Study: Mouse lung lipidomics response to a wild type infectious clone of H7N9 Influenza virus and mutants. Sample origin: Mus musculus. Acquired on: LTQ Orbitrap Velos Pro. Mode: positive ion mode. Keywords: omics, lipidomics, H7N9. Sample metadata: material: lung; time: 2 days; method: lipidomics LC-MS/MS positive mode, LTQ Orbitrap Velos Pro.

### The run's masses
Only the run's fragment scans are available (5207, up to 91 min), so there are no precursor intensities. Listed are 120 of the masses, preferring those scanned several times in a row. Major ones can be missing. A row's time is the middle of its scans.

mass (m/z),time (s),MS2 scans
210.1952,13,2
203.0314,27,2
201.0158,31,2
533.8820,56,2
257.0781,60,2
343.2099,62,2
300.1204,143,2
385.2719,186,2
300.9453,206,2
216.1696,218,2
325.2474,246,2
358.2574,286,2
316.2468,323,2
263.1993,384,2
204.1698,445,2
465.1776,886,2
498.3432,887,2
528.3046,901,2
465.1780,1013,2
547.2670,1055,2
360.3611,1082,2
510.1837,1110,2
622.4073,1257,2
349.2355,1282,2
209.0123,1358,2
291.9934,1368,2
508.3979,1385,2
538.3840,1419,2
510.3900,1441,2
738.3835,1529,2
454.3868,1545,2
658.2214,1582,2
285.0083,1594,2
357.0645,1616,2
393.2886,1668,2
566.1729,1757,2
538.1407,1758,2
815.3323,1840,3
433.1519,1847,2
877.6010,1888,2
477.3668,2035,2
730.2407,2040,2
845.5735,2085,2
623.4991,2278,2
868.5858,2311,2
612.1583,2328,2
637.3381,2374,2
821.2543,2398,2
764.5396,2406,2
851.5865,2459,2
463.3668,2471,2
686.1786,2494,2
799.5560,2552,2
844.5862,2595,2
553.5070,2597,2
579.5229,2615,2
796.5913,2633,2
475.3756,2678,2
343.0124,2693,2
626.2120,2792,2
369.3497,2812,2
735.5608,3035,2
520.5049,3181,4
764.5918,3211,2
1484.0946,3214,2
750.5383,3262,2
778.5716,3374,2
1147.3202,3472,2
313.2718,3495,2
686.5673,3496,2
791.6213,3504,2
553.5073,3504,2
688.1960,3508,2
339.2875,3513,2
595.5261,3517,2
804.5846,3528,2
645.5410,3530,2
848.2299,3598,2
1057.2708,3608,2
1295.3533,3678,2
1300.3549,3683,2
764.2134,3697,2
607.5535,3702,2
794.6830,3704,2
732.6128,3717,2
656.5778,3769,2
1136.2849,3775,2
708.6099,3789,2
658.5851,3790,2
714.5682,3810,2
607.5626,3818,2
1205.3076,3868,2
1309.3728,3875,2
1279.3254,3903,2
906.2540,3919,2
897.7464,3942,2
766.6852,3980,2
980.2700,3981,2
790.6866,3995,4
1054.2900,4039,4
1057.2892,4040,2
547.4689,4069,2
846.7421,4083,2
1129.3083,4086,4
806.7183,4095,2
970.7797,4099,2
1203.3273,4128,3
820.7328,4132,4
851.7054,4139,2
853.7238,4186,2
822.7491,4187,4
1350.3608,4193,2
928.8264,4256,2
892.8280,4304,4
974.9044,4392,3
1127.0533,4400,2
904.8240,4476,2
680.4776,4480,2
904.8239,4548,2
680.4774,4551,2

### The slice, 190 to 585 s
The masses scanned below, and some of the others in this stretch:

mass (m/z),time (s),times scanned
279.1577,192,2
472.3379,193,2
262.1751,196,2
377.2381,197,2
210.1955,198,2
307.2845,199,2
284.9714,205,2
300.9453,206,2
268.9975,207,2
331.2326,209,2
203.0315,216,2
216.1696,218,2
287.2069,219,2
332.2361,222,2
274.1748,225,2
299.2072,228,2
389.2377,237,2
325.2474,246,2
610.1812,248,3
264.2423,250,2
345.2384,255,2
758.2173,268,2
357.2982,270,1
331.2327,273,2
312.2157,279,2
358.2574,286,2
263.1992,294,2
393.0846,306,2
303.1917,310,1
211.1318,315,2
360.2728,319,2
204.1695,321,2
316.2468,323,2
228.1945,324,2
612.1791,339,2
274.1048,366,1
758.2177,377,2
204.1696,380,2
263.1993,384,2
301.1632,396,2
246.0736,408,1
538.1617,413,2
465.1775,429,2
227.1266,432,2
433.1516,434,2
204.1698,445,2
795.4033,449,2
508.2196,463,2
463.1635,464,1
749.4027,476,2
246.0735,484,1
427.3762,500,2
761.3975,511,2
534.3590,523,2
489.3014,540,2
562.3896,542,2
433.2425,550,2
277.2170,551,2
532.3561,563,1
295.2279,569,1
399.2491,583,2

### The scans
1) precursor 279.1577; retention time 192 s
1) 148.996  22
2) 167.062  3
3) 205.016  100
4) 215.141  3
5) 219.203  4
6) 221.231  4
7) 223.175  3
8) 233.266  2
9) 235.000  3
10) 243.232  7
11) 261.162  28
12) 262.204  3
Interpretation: Composition C16H23O4+; not identified further. This scan alone may not settle the call. Some main peaks are unassigned, so the spectrum may be mixed.

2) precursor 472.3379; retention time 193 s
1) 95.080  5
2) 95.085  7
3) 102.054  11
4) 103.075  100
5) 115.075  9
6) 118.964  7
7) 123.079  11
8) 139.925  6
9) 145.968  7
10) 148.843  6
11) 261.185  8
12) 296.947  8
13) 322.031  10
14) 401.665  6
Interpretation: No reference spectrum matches. Ranked ion formulas (unconfirmed): C29H46NO4+ 0.31. Small ions: 102.054 C4H8NO2+, 95.085 C7H11+.

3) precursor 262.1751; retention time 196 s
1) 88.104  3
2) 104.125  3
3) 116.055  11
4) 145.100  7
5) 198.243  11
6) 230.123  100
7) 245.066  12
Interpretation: Best ion formula, uncertain: C11H24N3O4+. This scan alone may not settle the call. Some main peaks are unassigned, so the spectrum may be mixed.

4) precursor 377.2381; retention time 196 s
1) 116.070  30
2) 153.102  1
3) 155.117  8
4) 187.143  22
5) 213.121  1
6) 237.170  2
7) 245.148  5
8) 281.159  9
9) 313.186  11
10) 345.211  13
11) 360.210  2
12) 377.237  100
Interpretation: [M+H]+ of C16H32N4O6; best candidate, uncertain: COC(=O)NCCCNCCCCN(CCCNC(=O)OC)C(=O)OC.
Assigned peaks:
377.237 = C16H33N4O6+ (precursor)
360.210 = C16H30N3O6+
345.211 = C15H29N4O5+
313.186 = C14H25N4O4+
281.159 = C13H21N4O3+
245.148 = C11H21N2O4+
187.143 = C9H19N2O2+
155.117 = C8H15N2O+
116.070 = C5H10NO2+
Chance of each structure for C16H32N4O6 [M+H]+:
COC(=O)NCCCNCCCCN(CCCNC(=O)OC)C(=O)OC, p=70%
not listed, p=30%

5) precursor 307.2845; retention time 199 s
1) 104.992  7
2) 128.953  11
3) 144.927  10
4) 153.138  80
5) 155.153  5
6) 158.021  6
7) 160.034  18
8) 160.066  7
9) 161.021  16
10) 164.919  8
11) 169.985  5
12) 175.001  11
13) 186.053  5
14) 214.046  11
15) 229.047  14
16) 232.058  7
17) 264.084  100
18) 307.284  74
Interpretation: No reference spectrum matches. Formula: undetermined. Small ions: 155.153 C9H19N2+, 153.138 C9H17N2+.

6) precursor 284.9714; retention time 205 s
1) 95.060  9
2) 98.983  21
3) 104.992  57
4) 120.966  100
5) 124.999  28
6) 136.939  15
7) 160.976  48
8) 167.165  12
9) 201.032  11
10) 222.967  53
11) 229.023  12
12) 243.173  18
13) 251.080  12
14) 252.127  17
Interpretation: Reads as inorganic or metal-containing ion.

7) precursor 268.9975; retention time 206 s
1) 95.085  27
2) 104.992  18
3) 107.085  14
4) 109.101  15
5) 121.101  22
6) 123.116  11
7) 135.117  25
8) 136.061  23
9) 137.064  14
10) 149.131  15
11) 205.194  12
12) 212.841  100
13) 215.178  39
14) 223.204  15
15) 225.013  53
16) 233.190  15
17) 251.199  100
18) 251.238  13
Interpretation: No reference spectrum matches. Formula: undetermined.

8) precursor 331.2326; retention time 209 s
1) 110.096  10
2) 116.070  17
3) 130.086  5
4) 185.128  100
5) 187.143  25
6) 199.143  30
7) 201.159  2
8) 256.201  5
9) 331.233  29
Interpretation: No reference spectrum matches. Ranked ion formulas (unconfirmed): C15H31N4O4+ 0.71. The first would be C15H30N4O4 as [M+H]+. Under C15H31N4O4+: fragments: 256.201 C13H26N3O2+, 199.143 C10H19N2O2+, 187.143 C9H19N2O2+, 185.128 C9H17N2O2+, 130.086 C6H12NO2+, 116.070 C5H10NO2+, 110.096 C7H12N+.

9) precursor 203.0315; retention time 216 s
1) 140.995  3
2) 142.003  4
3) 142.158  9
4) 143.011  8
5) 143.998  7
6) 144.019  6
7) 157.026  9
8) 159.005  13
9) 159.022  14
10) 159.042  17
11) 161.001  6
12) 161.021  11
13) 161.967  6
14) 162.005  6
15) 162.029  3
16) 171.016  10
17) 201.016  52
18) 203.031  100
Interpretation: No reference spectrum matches. Ranked ion formulas (unconfirmed): C6H8ClN4O2+ 0.31; C5H8N4O3P+ 0.10. Mass differences fit C2H2O to 161.021, CO2 to 159.042, CH2O2 to 157.026, C2H4O2 to 143.011.

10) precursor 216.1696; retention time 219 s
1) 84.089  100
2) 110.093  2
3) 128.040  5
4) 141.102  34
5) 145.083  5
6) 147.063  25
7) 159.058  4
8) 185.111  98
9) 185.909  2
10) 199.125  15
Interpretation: Composition C10H22N3O2+; not identified further. This scan alone may not settle the call. Some main peaks are unassigned, so the spectrum may be mixed.

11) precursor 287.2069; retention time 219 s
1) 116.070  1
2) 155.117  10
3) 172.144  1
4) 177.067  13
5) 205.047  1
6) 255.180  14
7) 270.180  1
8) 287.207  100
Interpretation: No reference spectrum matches. Formula: undetermined. Mass differences fit CH4O to 255.180. Small ions: 116.070 C5H10NO2+.

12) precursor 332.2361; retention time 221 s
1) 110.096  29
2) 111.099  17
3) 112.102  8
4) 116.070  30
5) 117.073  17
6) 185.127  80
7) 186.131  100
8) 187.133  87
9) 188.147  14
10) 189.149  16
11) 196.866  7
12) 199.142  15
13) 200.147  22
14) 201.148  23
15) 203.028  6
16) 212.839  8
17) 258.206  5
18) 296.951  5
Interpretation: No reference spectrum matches. Formula: undetermined. Small ions: 116.070 C5H10NO2+, 110.096 C7H12N+.

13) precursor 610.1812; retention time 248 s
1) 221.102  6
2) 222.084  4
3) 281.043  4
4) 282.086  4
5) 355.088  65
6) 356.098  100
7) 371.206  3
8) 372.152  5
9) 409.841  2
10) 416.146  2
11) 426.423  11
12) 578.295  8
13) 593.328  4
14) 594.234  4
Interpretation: Reads as siloxane background ion. This scan alone may not settle the call.

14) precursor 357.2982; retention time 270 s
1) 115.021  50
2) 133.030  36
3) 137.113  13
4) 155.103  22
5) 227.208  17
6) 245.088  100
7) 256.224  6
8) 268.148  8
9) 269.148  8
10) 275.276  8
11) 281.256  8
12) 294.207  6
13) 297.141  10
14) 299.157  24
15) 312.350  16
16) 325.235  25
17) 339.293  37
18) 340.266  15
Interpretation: Best ion formula, uncertain: C21H41O4+. Some main peaks are unassigned, so the spectrum may be mixed.

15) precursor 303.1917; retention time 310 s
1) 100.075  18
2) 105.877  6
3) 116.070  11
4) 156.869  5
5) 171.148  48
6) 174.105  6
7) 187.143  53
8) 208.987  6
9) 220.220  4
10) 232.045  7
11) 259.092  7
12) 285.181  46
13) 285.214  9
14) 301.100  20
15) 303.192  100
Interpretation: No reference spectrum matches. Formula: undetermined. Mass differences fit H2O to 285.181. Small ions: 116.070 C5H10NO2+.

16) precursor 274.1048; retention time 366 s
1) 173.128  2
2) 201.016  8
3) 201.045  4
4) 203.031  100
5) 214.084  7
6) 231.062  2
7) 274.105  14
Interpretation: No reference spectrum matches. Formula: undetermined.

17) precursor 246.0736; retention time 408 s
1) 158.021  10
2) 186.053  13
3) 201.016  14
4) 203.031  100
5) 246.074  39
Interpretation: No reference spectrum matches. Formula: undetermined. Mass differences fit C2H7N to 201.016, C2H4O2 to 186.053.

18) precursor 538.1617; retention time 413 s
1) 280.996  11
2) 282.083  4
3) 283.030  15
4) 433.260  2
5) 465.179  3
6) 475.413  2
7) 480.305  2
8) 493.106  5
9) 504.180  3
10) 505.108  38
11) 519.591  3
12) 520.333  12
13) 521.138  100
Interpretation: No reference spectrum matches. Ranked ion formulas (unconfirmed): C22H33N3NaO7S2+ 0.23; C24H32N3O7S2+ 0.11.

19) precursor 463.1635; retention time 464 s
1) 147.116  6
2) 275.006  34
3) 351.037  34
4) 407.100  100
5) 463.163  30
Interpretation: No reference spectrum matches. Ranked ion formulas (unconfirmed): C29H23N2O4+ 0.09. Small ions: 147.116 C11H15+.

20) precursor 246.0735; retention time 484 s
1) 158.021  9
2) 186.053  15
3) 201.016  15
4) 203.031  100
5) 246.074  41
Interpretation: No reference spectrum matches. Formula: undetermined. Mass differences fit C2H7N to 201.016, C2H4O2 to 186.053.

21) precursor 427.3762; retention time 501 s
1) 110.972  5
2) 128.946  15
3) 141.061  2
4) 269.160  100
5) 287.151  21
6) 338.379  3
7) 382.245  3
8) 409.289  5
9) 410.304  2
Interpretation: Composition C26H51O4+; not identified further. This scan alone may not settle the call. Some main peaks are unassigned, so the spectrum may be mixed.

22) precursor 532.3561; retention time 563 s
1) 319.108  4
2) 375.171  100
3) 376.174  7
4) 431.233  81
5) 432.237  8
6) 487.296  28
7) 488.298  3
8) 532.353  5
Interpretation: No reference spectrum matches. Ranked ion formulas (unconfirmed): C38H46NO+ 0.23.

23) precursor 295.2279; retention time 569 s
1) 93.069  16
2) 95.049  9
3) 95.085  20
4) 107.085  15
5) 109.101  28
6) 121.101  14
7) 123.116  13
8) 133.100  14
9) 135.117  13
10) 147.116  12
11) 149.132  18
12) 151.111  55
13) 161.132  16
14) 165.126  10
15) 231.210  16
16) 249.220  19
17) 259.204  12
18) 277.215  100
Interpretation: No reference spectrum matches. Formula: undetermined. Small ions: 161.132 C12H17+, 149.132 C11H17+, 147.116 C11H15+, 135.117 C10H15+, 123.116 C9H15+, 121.101 C9H13+, 109.101 C8H13+, 107.085 C8H11+, 95.085 C7H11+, 95.049 C6H7O+, 93.069 C7H9+.

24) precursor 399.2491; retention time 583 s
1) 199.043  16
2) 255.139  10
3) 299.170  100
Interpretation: Composition C18H40O7P+; not identified further. This scan alone may not settle the call. Some main peaks are unassigned, so the spectrum may be mixed.

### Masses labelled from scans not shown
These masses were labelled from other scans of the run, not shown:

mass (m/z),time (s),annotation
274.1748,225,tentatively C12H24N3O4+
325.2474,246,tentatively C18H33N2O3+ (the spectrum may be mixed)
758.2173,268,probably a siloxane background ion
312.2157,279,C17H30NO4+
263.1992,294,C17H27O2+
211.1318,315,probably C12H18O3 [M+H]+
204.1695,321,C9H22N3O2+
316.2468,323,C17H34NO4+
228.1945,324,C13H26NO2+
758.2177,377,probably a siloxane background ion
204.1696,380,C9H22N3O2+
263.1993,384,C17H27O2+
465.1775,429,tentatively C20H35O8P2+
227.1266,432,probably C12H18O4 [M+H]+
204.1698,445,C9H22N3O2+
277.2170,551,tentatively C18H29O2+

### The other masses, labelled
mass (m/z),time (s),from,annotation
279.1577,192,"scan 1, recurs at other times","probably C16H23O4+ (the spectrum may be mixed) (perhaps background, or a peak's tail)"
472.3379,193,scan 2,unknown
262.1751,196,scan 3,tentatively C11H24N3O4+ (the spectrum may be mixed)
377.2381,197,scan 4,"tentatively COC(=O)NCCCNCCCCN(CCCNC(=O)OC)C(=O)OC, C16H32N4O6 [M+H]+"
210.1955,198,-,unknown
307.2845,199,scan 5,unknown
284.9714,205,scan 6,probably an inorganic or metal-containing ion
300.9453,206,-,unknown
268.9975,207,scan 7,unknown
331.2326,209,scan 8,unknown
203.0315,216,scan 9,unknown
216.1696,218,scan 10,probably C10H22N3O2+ (the spectrum may be mixed)
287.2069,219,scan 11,unknown
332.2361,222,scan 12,unknown
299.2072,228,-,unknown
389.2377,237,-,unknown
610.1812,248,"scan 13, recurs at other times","probably a siloxane background ion (perhaps background, or a peak's tail)"
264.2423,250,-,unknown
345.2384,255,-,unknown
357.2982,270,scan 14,tentatively C21H41O4+ (the spectrum may be mixed)
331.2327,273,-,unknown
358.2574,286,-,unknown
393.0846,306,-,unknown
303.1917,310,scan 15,unknown
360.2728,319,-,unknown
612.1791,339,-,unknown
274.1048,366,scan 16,unknown
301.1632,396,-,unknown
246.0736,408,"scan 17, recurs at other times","unknown (perhaps background, or a peak's tail)"
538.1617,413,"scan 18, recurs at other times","unknown (perhaps background, or a peak's tail)"
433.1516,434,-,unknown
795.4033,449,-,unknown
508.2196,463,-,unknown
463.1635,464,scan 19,unknown
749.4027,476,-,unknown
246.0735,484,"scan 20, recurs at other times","unknown (perhaps background, or a peak's tail)"
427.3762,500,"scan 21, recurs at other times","probably C26H51O4+ (the spectrum may be mixed) (perhaps background, or a peak's tail)"
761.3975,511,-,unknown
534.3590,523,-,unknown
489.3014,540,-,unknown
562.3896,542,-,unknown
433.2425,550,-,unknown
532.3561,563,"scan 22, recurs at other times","unknown (perhaps background, or a peak's tail)"
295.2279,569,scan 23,unknown
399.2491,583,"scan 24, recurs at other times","probably C18H40O7P+ (the spectrum may be mixed) (perhaps background, or a peak's tail)"